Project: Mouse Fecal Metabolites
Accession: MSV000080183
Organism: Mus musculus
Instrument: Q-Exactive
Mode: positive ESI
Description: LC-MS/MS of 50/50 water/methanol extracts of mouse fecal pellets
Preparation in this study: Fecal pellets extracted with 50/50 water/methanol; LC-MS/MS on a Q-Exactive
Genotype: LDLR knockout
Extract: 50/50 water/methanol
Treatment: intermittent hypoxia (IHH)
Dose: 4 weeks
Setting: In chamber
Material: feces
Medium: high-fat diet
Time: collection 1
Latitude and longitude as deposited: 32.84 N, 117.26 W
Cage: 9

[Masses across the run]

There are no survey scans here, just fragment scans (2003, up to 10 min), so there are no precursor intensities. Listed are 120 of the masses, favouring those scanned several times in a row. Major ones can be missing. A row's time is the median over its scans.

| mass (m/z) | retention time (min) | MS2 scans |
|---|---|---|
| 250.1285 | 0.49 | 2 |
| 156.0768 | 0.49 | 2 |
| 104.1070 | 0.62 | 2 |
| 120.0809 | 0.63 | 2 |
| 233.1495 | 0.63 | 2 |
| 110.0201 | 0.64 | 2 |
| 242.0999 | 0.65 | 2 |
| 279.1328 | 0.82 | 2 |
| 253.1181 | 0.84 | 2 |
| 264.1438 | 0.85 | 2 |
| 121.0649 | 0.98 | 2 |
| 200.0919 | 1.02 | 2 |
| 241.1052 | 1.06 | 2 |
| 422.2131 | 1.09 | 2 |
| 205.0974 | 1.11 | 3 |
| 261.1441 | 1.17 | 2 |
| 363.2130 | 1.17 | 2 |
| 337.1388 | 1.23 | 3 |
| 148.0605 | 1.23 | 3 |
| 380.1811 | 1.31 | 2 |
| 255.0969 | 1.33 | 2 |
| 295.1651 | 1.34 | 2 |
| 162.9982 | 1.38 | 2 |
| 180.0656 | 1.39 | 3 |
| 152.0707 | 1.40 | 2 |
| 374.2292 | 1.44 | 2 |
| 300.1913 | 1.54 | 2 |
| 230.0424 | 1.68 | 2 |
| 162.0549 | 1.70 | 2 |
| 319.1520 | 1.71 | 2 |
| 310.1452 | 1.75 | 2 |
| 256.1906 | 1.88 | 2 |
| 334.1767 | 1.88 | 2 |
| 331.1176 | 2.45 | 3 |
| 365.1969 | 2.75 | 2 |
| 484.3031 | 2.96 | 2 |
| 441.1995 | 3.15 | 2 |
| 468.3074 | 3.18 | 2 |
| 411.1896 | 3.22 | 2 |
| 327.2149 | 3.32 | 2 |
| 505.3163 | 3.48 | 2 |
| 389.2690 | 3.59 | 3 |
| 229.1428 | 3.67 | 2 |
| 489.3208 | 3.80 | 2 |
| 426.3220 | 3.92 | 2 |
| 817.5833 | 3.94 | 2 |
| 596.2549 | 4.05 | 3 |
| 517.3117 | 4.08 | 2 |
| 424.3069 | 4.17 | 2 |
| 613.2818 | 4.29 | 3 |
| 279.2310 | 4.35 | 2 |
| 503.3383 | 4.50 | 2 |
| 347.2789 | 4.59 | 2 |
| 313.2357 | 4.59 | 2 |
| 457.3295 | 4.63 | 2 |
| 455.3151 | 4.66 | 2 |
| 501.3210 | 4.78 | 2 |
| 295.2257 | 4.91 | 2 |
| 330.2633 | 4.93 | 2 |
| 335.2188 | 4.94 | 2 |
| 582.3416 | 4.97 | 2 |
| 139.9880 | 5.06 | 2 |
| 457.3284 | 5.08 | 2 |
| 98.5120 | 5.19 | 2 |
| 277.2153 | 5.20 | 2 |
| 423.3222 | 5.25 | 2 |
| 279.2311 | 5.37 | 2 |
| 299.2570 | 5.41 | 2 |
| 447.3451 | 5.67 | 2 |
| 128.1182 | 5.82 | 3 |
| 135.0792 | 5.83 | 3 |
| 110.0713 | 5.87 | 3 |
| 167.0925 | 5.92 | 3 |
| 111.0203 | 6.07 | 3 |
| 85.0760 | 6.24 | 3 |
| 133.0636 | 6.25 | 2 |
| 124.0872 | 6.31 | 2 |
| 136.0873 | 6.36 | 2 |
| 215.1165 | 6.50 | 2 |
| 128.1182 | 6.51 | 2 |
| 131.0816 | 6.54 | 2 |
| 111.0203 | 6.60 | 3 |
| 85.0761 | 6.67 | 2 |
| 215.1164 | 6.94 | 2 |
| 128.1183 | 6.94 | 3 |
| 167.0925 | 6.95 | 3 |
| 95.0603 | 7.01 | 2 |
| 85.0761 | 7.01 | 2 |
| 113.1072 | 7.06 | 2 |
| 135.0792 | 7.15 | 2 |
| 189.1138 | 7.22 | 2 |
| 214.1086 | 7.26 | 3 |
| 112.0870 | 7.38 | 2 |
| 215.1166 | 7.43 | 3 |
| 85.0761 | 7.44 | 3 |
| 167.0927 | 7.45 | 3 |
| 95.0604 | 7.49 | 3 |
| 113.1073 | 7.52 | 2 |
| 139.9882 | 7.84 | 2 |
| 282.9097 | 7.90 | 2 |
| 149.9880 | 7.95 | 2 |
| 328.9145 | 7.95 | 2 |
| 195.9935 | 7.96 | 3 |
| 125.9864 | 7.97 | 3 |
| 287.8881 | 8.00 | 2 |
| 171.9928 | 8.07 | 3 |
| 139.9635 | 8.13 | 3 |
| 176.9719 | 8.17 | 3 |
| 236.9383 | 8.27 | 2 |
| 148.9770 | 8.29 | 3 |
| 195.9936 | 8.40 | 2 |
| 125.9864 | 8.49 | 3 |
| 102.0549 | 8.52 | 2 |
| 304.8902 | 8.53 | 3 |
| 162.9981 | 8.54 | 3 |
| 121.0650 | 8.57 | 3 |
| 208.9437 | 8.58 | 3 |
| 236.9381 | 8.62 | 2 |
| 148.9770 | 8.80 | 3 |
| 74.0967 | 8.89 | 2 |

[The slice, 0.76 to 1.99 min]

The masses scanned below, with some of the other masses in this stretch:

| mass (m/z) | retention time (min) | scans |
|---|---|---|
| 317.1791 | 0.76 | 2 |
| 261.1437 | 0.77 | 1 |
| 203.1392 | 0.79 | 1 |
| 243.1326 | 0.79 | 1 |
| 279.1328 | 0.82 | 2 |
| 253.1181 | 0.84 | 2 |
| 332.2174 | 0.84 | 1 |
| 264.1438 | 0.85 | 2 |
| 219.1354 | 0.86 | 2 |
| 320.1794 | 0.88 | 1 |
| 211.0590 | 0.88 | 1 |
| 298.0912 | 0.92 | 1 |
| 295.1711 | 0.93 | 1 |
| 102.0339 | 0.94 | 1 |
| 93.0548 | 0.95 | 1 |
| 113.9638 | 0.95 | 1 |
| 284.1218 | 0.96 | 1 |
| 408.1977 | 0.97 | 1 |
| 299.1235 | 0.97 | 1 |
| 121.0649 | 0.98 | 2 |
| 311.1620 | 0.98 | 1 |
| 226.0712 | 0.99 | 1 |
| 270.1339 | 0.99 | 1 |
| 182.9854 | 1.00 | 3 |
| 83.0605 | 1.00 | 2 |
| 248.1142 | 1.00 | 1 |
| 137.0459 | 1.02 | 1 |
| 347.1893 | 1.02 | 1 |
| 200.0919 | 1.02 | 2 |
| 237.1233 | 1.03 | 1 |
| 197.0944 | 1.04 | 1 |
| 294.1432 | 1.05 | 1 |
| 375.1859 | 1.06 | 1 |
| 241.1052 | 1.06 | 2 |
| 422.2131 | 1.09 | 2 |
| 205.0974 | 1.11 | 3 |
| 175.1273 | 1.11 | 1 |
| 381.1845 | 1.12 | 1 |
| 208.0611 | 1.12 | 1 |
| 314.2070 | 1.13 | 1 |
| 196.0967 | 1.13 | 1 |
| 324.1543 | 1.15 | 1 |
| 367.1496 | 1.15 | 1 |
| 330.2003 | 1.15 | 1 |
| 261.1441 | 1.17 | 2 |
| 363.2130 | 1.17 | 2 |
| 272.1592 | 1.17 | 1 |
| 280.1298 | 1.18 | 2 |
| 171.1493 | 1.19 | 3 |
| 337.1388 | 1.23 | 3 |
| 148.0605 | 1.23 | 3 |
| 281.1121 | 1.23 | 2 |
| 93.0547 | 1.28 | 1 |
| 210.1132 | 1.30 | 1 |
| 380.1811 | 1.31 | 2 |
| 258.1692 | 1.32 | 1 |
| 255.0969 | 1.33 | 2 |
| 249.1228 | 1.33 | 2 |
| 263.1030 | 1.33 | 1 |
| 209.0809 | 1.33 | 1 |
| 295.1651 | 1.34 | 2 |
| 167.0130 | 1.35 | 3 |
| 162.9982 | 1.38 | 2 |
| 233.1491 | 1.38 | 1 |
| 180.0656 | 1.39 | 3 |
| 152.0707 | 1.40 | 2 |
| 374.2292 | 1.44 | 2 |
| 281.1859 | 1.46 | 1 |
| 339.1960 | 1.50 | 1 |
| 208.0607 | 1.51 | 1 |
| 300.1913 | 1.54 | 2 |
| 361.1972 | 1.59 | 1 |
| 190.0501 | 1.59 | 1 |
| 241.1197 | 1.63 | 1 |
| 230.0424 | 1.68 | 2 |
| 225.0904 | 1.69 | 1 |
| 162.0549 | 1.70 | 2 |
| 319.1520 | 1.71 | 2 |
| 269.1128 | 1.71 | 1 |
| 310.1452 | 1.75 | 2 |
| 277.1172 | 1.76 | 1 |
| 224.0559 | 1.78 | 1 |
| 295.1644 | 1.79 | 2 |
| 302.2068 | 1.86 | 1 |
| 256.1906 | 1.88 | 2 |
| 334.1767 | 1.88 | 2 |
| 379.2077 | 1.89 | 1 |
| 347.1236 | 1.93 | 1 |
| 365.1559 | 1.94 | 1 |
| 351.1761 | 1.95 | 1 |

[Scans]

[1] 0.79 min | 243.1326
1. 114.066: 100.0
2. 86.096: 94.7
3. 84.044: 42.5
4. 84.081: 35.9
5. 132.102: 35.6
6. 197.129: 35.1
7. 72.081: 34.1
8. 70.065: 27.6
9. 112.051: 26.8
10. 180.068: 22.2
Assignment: Best ion formula, uncertain: C11H19N2O4+. Estimated probability 0.58.
Peaks: 197.129: C10H17N2O2+ (CH2O2 lost) | 132.102: C6H14NO2+ | 86.096: C5H12N+ | 84.081: C5H10N+ | 84.044: C4H6NO+ | 72.081: C4H10N+ | 70.065: C4H8N+
Ranked candidates for C11H18N2O4 [M+H]+: Pyroglutamylleucine, CC(C)CC(NC(=O)C1CCC(=O)N1)C(=O)O, p=14% | PyroglutamylIsoleucine, CCC(C)C(NC(=O)C1CCC(=O)N1)C(=O)O, p=3% | none of these, p=83%

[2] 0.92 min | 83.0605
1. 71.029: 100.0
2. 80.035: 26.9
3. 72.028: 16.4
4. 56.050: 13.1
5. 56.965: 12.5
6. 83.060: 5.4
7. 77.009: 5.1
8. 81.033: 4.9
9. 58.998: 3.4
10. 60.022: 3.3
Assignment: Best ion formula, uncertain: C4H7N2+. This spectrum alone may not be enough to confirm it. Some main peaks are unassigned, so the spectrum may be mixed.

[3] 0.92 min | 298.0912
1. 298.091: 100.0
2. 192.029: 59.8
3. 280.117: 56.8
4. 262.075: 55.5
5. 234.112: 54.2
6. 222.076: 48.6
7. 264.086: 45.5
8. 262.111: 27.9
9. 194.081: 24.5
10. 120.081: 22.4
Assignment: Fragments with one fitting formula: 120.081 C8H10N+.

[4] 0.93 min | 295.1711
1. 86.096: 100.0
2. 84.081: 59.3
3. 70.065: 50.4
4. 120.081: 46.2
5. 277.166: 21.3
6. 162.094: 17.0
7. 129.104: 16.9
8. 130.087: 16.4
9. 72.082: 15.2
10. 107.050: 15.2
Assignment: Fragments with one fitting formula: 107.050 C7H7O+, 86.096 C5H12N+, 84.081 C5H10N+, 72.082 C4H10N+, 70.065 C4H8N+.

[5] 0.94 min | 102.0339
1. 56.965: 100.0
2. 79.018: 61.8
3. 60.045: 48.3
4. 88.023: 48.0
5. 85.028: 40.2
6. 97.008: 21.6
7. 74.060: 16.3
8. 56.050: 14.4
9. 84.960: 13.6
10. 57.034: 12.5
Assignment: Not annotated.

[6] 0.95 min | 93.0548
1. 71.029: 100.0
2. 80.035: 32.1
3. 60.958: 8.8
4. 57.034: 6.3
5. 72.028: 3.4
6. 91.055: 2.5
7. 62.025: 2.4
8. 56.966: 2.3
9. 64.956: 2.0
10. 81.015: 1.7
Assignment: Composition C3H9O3+; not identified further. Some main peaks are unassigned, so the spectrum may be mixed.

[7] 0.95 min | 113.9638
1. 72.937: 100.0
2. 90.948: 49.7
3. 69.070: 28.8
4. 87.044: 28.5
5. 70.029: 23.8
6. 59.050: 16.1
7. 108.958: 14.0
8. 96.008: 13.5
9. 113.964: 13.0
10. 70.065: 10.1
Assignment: Probably not a sample metabolite as such: iron adduct ion, FeC2H4NO+. Estimated probability 0.97.

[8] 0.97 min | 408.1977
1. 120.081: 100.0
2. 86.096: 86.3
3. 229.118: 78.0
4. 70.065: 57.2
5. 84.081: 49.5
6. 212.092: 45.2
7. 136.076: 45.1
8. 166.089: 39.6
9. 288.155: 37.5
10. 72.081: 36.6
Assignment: Best ion formula, uncertain: C16H30N3O9+. Estimated probability 0.52.
Peaks: 288.155: C12H22N3O5+ | 229.118: C10H17N2O4+ | 212.092: C10H14NO4+ | 136.076: C8H10NO+ | 120.081: C8H10N+ | 86.096: C5H12N+ | 84.081: C5H10N+ | 72.081: C4H10N+ | 70.065: C4H8N+

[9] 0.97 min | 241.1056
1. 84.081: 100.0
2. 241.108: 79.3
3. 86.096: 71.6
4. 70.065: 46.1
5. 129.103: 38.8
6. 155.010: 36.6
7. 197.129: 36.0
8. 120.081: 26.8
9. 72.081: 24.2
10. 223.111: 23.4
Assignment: Fragments with one fitting formula: 120.081 C8H10N+, 86.096 C5H12N+, 84.081 C5H10N+, 72.081 C4H10N+, 70.065 C4H8N+.

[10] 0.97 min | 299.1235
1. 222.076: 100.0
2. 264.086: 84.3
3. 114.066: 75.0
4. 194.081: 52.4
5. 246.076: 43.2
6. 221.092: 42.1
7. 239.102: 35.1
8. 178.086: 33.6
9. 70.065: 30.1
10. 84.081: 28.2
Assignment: Best ion formula, uncertain: C13H19N2O6+. Estimated probability 0.74.
Peaks: 264.086: C13H14NO5+ (H2O + NH3 lost) | 246.076: C13H12NO4+ (2 H2O + NH3 lost) | 239.102: C11H15N2O4+ (C2H4O2 lost) | 222.076: C11H12NO4+ (C2H7NO2 lost) | 221.092: C11H13N2O3+ (C2H6O3 lost) | 194.081: C10H12NO3+ | 178.086: C10H12NO2+ | 84.081: C5H10N+ | 70.065: C4H8N+
Ranked candidates for C13H15NO6 [M+NH4]+: O=C(O)CCc1cc(O)c2n(c1=O)C(C(=O)O)CCC2, p=16% | none of these, p=84%

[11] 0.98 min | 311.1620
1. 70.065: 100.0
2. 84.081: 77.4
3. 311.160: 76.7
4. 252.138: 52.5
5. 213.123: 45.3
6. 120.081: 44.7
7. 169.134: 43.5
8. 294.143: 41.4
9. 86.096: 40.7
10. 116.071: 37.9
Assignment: Best ion formula, uncertain: C15H23N2O5+. This scan alone may not settle the call. Estimated probability 0.61.
Peaks: 311.160: precursor | 213.123: C10H17N2O3+ (C5H6O2 lost) | 169.134: C9H17N2O+ | 120.081: C8H10N+ | 116.071: C5H10NO2+ | 86.096: C5H12N+ | 84.081: C5H10N+ | 70.065: C4H8N+

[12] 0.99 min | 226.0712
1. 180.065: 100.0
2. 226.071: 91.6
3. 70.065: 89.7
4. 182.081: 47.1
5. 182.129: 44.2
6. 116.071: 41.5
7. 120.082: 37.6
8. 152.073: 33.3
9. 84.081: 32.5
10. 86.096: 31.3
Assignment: Ion C10H12NO5+, likely [M+H]+ of C10H11NO5; structure open.

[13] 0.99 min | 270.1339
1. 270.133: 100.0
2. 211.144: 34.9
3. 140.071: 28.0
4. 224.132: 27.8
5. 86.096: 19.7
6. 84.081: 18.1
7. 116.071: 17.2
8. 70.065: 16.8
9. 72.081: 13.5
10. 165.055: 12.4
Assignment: Ion C13H20NO5+, likely [M+H]+ of C13H19NO5; structure open. This scan alone may not settle the call. Estimated probability 0.73.
Peaks: 270.133: precursor | 165.055: C9H9O3+ | 140.071: C7H10NO2+ | 116.071: C5H10NO2+ | 86.096: C5H12N+ | 84.081: C5H10N+ | 72.081: C4H10N+ | 70.065: C4H8N+

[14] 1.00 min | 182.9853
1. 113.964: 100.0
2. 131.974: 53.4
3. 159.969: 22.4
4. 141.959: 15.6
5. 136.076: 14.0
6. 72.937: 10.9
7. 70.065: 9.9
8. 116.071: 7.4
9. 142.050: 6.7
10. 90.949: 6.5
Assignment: Likely inorganic or metal-containing ion. Estimated probability 0.80.

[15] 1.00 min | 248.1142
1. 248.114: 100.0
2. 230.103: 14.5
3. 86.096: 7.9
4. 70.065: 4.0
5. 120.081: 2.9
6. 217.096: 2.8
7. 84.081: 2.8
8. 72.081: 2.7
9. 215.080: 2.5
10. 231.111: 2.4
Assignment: Best ion formula, uncertain: C11H14N5O2+. This scan alone may not settle the call. Estimated probability 0.73.
Peaks: 248.114: precursor | 230.103: C11H12N5O+ (H2O lost) | 120.081: C8H10N+ | 84.081: C5H10N+ | 72.081: C4H10N+ | 70.065: C4H8N+

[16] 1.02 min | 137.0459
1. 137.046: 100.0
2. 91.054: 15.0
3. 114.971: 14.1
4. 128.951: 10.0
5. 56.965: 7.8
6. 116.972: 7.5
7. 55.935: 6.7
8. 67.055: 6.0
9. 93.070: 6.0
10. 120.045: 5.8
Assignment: Ion C5H5N4O+, likely [M+H]+ of C5H4N4O; structure open.

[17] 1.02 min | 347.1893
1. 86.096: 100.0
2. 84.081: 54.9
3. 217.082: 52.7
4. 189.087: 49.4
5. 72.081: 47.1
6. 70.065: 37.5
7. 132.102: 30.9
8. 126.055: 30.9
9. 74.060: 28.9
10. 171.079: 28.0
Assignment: Ion C14H27N4O6+, likely [M+H]+ of C14H26N4O6; structure open. Estimated probability 0.88.
Peaks: 217.082: C8H13N2O5+ | 189.087: C7H13N2O4+ | 132.102: C6H14NO2+ | 126.055: C6H8NO2+ | 86.096: C5H12N+ | 84.081: C5H10N+ | 74.060: C3H8NO+ | 72.081: C4H10N+ | 70.065: C4H8N+

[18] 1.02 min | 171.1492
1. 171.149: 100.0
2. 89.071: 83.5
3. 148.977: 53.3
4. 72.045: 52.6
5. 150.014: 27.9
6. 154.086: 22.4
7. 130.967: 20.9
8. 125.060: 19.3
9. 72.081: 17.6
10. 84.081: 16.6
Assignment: [M+H]+ of C9H18N2O; a weak lead is 3-Cyclohexyl-1,1-dimethylurea, CN(C)C(=O)NC1CCCCC1 or something close to it. Estimated probability 0.59.
Peaks: 171.149: precursor | 89.071: C3H9N2O+ (C6H10 lost) | 84.081: C5H10N+ (C4H9NO lost) | 72.081: C4H10N+ (C5H9NO lost) | 72.045: C3H6NO+ (C6H13N lost)
Ranked candidates for C9H18N2O [M+H]+: 3-Cyclohexyl-1,1-dimethylurea, CN(C)C(=O)NC1CCCCC1, p=40% | none of these, p=60%

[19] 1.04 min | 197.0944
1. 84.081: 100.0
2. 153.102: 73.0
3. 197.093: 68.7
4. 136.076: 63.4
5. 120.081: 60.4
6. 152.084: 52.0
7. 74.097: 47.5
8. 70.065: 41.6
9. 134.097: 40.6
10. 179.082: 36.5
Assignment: Ion C9H13N2O3+, likely [M+H]+ of C9H12N2O3; structure open. Estimated probability 0.70.
Peaks: 197.093: precursor | 179.082: C9H11N2O2+ (H2O lost) | 153.102: C8H13N2O+ (CO2 lost) | 136.076: C8H10NO+ (CH3NO2 lost) | 120.081: C8H10N+ (CH3NO3 lost) | 84.081: C5H10N+ | 70.065: C4H8N+

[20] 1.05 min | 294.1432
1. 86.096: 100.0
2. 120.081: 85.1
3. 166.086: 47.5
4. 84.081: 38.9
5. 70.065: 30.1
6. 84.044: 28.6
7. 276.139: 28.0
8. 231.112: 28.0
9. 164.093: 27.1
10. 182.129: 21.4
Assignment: [M+H]+ of C14H19N3O4; a weak lead is Gln-Phe, NC(=O)CCC(N)C(=O)NC(Cc1ccccc1)C(=O)O or something close to it. Estimated probability 0.52.
Peaks: 231.112: C13H15N2O2+ (CH5NO2 lost) | 182.129: C9H16N3O+ | 166.086: C9H12NO2+ | 120.081: C8H10N+ | 86.096: C5H12N+ | 84.081: C5H10N+ | 84.044: C4H6NO+ | 70.065: C4H8N+
Ranked candidates for C14H19N3O4 [M+H]+: Gln-Phe, NC(=O)CCC(N)C(=O)NC(Cc1ccccc1)C(=O)O, p=42% | Phe-Gln, NC(=O)CCC(NC(=O)C(N)Cc1ccccc1)C(=O)O, p=3% | none of these, p=55%

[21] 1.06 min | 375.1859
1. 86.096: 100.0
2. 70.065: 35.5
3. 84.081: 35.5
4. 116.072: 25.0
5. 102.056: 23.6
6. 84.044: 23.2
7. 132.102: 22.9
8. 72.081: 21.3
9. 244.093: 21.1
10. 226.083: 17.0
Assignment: Ion C15H27N4O7+, likely [M+H]+ of C15H26N4O7; structure open. Estimated probability 0.87.
Peaks: 244.093: C9H14N3O5+ | 226.083: C9H12N3O4+ | 132.102: C6H14NO2+ | 116.072: C5H10NO2+ | 102.056: C4H8NO2+ | 86.096: C5H12N+ | 84.081: C5H10N+ | 84.044: C4H6NO+ | 72.081: C4H10N+ | 70.065: C4H8N+

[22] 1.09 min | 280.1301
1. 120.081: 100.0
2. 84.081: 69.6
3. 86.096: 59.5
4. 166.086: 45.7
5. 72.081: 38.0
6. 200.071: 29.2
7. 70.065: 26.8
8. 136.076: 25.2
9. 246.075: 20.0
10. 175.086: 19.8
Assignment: [M+H]+ of C13H17N3O4; a weak lead is asparaginyl-phenylalanine, NC(=O)CC(N)C(=O)NC(Cc1ccccc1)C(=O)O or something close to it. Estimated probability 0.68.
Peaks: 200.071: C12H10NO2+ | 175.086: C10H11N2O+ | 166.086: C9H12NO2+ | 136.076: C8H10NO+ | 120.081: C8H10N+ | 86.096: C5H12N+ | 84.081: C5H10N+ | 72.081: C4H10N+ | 70.065: C4H8N+

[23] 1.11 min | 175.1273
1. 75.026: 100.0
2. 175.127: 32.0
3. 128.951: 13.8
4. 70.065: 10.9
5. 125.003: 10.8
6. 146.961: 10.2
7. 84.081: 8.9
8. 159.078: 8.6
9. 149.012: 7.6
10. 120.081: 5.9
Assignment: Best ion formula, uncertain: C8H19N2S+. Estimated probability 0.72.
Peaks: 175.127: precursor | 84.081: C5H10N+ (C3H9NS lost) | 75.026: C3H7S+ | 70.065: C4H8N+

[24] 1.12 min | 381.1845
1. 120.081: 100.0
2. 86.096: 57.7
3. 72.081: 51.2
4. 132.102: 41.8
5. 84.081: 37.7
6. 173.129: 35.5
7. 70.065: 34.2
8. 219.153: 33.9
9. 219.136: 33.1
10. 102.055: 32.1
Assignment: Ion C15H29N2O9+, likely [M+H]+ of C15H28N2O9; structure open. Estimated probability 0.72.
Peaks: 173.129: C8H17N2O2+ | 132.102: C6H14NO2+ | 120.081: C8H10N+ | 102.055: C4H8NO2+ | 86.096: C5H12N+ | 84.081: C5H10N+ | 72.081: C4H10N+ | 70.065: C4H8N+

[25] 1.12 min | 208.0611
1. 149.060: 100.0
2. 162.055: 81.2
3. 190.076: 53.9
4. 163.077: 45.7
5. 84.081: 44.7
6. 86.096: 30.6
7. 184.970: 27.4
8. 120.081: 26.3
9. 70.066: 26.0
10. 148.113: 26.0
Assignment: Best ion formula, uncertain: C10H10NO4+.

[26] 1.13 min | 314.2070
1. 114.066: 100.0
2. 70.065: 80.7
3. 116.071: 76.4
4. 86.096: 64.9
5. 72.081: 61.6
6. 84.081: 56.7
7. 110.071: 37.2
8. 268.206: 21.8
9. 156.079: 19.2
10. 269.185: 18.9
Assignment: Neutral losses: CH3NO to 269.185. Fragments with one fitting formula: 116.071 C5H10NO2+, 86.096 C5H12N+, 84.081 C5H10N+, 72.081 C4H10N+, 70.065 C4H8N+. Ranked ion formulas (unconfirmed): C15H28N3O4+ 0.15.

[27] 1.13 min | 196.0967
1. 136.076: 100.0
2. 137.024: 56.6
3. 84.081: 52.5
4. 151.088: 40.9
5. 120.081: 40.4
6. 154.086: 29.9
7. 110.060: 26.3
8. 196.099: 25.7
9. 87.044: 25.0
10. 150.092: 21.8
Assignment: Ion C10H14NO3+, likely [M+H]+ of C10H13NO3; structure open. This scan alone may not settle the call. Estimated probability 0.79.
Peaks: 154.086: C8H12NO2+ (C2H2O lost) | 150.092: C9H12NO+ (CH2O2 lost) | 137.024: C7H5O3+ (C3H9N lost) | 136.076: C8H10NO+ (C2H4O2 lost) | 120.081: C8H10N+ (C2H4O3 lost) | 110.060: C6H8NO+ (C4H6O2 lost) | 87.044: C4H7O2+ | 84.081: C5H10N+
Ranked candidates for C10H13NO3 [M+H]+: N-Acetyldopamine, CC(=O)NCCc1ccc(O)c(O)c1, p=18% | 8a-hydroxy-4,7-dimethyl-2,3-dihydro-1,4-benzoxazin-6-one, CC1=CC2(O)OCCN(C)C2=CC1=O, p=5% | none of these, p=77%

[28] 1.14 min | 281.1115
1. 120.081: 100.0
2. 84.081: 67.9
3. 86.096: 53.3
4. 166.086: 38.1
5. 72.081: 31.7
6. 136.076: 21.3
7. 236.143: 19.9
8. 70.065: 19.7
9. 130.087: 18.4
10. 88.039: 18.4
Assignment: Likely Asp-Phe, NC(CC(=O)O)C(=O)NC(Cc1ccccc1)C(=O)O or a close isomer (C13H16N2O5, [M+H]+). Estimated probability 0.81. Likely class: Carboxylic acids and derivatives.
Peaks: 166.086: C9H12NO2+ | 136.076: C8H10NO+ | 130.087: C6H12NO2+ | 120.081: C8H10N+ | 88.039: C3H6NO2+ | 86.096: C5H12N+ | 84.081: C5H10N+ | 72.081: C4H10N+ | 70.065: C4H8N+

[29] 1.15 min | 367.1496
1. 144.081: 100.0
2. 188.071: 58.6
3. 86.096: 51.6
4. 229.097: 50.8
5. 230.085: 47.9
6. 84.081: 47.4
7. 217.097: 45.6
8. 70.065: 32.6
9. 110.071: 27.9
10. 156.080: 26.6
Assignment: Likely 1-beta-D-Glucopyranosyl-L-tryptophan, NC(Cc1cn(C2OC(CO)C(O)C(O)C2O)c2ccccc12)C(=O)O or a close isomer (C17H22N2O7, [M+H]+). Estimated probability 0.70.
Peaks: 229.097: C13H13N2O2+ | 217.097: C12H13N2O2+ | 188.071: C11H10NO2+ | 156.080: C11H10N+ | 144.081: C10H10N+ | 86.096: C5H12N+ | 84.081: C5H10N+ | 70.065: C4H8N+
Ranked candidates for C17H22N2O7 [M+H]+: 1-beta-D-Glucopyranosyl-L-tryptophan, NC(Cc1cn(C2OC(CO)C(O)C(O)C2O)c2ccccc12)C(=O)O, p=21% | Tryptophan 2-C-mannoside, NC(Cc1c(C2OC(CO)C(O)C(O)C2O)[nH]c2ccccc12)C(=O)O, p=7% | none of these, p=72%

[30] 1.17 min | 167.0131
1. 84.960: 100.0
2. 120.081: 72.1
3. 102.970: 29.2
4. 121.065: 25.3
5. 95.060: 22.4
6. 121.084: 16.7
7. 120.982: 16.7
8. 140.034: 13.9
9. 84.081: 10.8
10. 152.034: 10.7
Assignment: Probably not a sample metabolite as such: calcium adduct ion, CaC5H7N2O2+. This scan alone may not settle the call. Estimated probability 0.84.

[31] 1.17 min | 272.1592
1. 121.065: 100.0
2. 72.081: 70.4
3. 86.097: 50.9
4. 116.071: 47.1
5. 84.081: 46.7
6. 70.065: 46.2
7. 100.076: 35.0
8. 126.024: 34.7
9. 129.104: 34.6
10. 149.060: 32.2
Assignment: Ion C12H22N3O4+, likely [M+H]+ of C12H21N3O4; structure open. Estimated probability 0.71.
Peaks: 149.060: C9H9O2+ | 121.065: C8H9O+ | 116.071: C5H10NO2+ | 100.076: C5H10NO+ | 86.097: C5H12N+ | 84.081: C5H10N+ | 72.081: C4H10N+ | 70.065: C4H8N+
Ranked candidates for C12H21N3O4 [M+H]+: Gly-Val-Pro, CC(C)C(NC(=O)CN)C(=O)N1CCCC1C(=O)O, p=8% | CCC(C)C(NC(N)=O)C(=O)N1CCCC1C(=O)O (in silico), p=3% | none of these, p=89%

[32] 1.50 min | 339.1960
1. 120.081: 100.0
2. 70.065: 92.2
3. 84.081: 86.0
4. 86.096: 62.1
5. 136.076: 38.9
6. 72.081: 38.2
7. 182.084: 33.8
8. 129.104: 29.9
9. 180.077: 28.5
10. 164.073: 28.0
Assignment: Fragments with one fitting formula: 120.081 C8H10N+, 86.096 C5H12N+, 84.081 C5H10N+, 72.081 C4H10N+, 70.065 C4H8N+.

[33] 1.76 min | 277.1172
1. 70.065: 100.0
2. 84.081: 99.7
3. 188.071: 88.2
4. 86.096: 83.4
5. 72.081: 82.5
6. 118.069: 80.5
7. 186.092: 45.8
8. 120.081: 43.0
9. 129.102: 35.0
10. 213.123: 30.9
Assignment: Ion C14H17N2O4+, likely [M+H]+ of C14H16N2O4; structure open. Estimated probability 0.74.
Peaks: 188.071: C11H10NO2+ (C3H7NO2 lost) | 186.092: C12H12NO+ (C2H5NO3 lost) | 129.102: C6H13N2O+ | 120.081: C8H10N+ | 86.096: C5H12N+ | 84.081: C5H10N+ | 72.081: C4H10N+ | 70.065: C4H8N+

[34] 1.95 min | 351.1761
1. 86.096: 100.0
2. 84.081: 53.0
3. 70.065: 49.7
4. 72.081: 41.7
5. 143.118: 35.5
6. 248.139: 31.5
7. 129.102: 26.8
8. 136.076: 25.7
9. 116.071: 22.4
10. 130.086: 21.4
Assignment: Best ion formula, uncertain: C14H27N2O8+. This spectrum alone may not be enough to confirm it. Estimated probability 0.50.
Peaks: 143.118: C7H15N2O+ | 136.076: C8H10NO+ | 130.086: C6H12NO2+ | 129.102: C6H13N2O+ | 116.071: C5H10NO2+ | 86.096: C5H12N+ | 84.081: C5H10N+ | 72.081: C4H10N+ | 70.065: C4H8N+

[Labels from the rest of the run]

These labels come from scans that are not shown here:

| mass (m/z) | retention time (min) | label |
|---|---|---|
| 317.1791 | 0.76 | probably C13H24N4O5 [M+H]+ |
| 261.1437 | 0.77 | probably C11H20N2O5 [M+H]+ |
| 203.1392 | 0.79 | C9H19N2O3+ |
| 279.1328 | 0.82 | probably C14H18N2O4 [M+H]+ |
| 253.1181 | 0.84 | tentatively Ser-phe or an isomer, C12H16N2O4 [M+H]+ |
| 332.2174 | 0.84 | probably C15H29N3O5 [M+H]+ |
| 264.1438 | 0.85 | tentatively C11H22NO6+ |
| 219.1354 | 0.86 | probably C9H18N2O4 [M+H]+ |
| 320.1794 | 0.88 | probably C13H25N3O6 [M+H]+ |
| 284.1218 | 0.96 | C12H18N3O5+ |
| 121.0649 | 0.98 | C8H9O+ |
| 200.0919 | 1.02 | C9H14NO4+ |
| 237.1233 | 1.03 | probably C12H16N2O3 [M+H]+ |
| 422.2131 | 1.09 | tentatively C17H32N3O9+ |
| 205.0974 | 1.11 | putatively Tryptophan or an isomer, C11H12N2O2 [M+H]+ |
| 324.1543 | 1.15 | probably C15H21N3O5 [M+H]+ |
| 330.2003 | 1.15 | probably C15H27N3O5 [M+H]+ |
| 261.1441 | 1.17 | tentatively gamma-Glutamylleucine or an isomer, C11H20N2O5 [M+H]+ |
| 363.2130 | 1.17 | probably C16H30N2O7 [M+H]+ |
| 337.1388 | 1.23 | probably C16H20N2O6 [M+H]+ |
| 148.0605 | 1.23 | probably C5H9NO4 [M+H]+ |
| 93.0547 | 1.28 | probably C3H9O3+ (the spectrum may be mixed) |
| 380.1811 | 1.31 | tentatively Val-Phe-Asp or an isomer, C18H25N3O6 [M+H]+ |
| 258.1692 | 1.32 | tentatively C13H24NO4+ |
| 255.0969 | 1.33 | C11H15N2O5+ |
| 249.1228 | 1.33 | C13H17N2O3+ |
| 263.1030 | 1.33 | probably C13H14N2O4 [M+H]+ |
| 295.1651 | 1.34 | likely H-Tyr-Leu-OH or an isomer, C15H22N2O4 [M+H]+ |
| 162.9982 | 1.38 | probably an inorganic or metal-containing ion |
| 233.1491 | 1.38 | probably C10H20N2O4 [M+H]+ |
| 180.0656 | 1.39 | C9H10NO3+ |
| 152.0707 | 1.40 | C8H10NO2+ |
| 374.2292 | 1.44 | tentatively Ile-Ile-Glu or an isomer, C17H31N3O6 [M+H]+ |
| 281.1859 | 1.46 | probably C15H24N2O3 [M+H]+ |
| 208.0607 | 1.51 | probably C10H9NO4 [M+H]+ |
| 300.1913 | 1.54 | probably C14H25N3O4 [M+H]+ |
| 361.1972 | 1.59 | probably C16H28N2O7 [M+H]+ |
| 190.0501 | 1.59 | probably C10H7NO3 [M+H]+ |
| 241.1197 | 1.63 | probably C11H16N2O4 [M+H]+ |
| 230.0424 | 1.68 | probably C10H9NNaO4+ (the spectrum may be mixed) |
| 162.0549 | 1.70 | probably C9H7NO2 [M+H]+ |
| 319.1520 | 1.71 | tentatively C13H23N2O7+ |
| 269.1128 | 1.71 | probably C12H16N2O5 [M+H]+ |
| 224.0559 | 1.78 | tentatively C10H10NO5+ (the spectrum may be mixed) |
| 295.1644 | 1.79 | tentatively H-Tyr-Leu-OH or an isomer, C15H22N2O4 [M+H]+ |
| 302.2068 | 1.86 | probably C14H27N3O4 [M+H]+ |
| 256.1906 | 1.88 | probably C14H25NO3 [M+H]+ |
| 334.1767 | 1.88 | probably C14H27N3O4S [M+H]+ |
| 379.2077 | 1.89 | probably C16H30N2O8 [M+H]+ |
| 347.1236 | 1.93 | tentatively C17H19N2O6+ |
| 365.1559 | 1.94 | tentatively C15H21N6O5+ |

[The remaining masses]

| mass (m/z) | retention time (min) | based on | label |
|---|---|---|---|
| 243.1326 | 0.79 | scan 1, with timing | probably [M+H-H2O]+ of the molecule that gives 261.1437 (C11H20N2O5) |
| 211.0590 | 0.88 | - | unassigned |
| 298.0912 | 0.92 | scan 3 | unassigned |
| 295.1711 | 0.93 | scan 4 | unassigned |
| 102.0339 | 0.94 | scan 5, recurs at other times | unassigned (perhaps background, or a peak's tail) |
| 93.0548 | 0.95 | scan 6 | probably C3H9O3+ (the spectrum may be mixed) |
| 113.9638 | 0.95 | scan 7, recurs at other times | probably an iron adduct ion (perhaps background, or a peak's tail) |
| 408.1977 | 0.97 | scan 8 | tentatively C16H30N3O9+ |
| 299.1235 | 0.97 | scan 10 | tentatively C13H19N2O6+ |
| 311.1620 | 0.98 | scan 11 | tentatively C15H23N2O5+ |
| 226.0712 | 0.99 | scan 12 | probably C10H11NO5 [M+H]+ |
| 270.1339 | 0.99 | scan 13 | probably C13H19NO5 [M+H]+ |
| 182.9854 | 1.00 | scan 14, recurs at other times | probably an inorganic or metal-containing ion (perhaps background, or a peak's tail) |
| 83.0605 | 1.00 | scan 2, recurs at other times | tentatively C4H7N2+ (the spectrum may be mixed) (perhaps background, or a peak's tail) |
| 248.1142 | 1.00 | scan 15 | tentatively C11H14N5O2+ |
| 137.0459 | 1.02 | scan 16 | probably C5H4N4O [M+H]+ |
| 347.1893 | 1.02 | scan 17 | probably C14H26N4O6 [M+H]+ |
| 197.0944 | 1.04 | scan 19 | probably C9H12N2O3 [M+H]+ |
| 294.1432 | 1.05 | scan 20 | tentatively Gln-Phe or an isomer, C14H19N3O4 [M+H]+ |
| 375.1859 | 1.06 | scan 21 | probably C15H26N4O7 [M+H]+ |
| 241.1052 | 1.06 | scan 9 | unassigned |
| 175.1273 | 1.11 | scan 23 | tentatively C8H19N2S+ |
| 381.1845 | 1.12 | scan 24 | probably C15H28N2O9 [M+H]+ |
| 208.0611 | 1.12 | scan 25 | tentatively C10H10NO4+ |
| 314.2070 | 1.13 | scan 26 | unassigned |
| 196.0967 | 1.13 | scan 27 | probably C10H13NO3 [M+H]+ |
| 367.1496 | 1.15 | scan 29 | likely 1-beta-D-Glucopyranosyl-L-tryptophan or an isomer, C17H22N2O7 [M+H]+ |
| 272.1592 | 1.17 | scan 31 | probably C12H21N3O4 [M+H]+ |
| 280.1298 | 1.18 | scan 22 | tentatively asparaginyl-phenylalanine or an isomer, C13H17N3O4 [M+H]+ |
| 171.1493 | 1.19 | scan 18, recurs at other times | tentatively 3-Cyclohexyl-1,1-dimethylurea or an isomer, C9H18N2O [M+H]+ (perhaps background, or a peak's tail) |
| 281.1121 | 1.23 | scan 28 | likely Asp-Phe or an isomer, C13H16N2O5 [M+H]+ |
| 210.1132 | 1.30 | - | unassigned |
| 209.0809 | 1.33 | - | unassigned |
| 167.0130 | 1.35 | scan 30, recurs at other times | probably a calcium adduct ion (perhaps background, or a peak's tail) |
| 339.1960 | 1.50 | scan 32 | unassigned |
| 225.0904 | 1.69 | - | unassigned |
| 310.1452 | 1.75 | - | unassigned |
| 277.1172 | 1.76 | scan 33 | probably C14H16N2O4 [M+H]+ |
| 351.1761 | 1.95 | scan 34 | tentatively C14H27N2O8+ |

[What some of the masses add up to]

- At 0.77 min, 2 masses probably come from one molecule, C11H20N2O5: 261.1437 [M+H]+ and 243.1326 [M+H-H2O]+.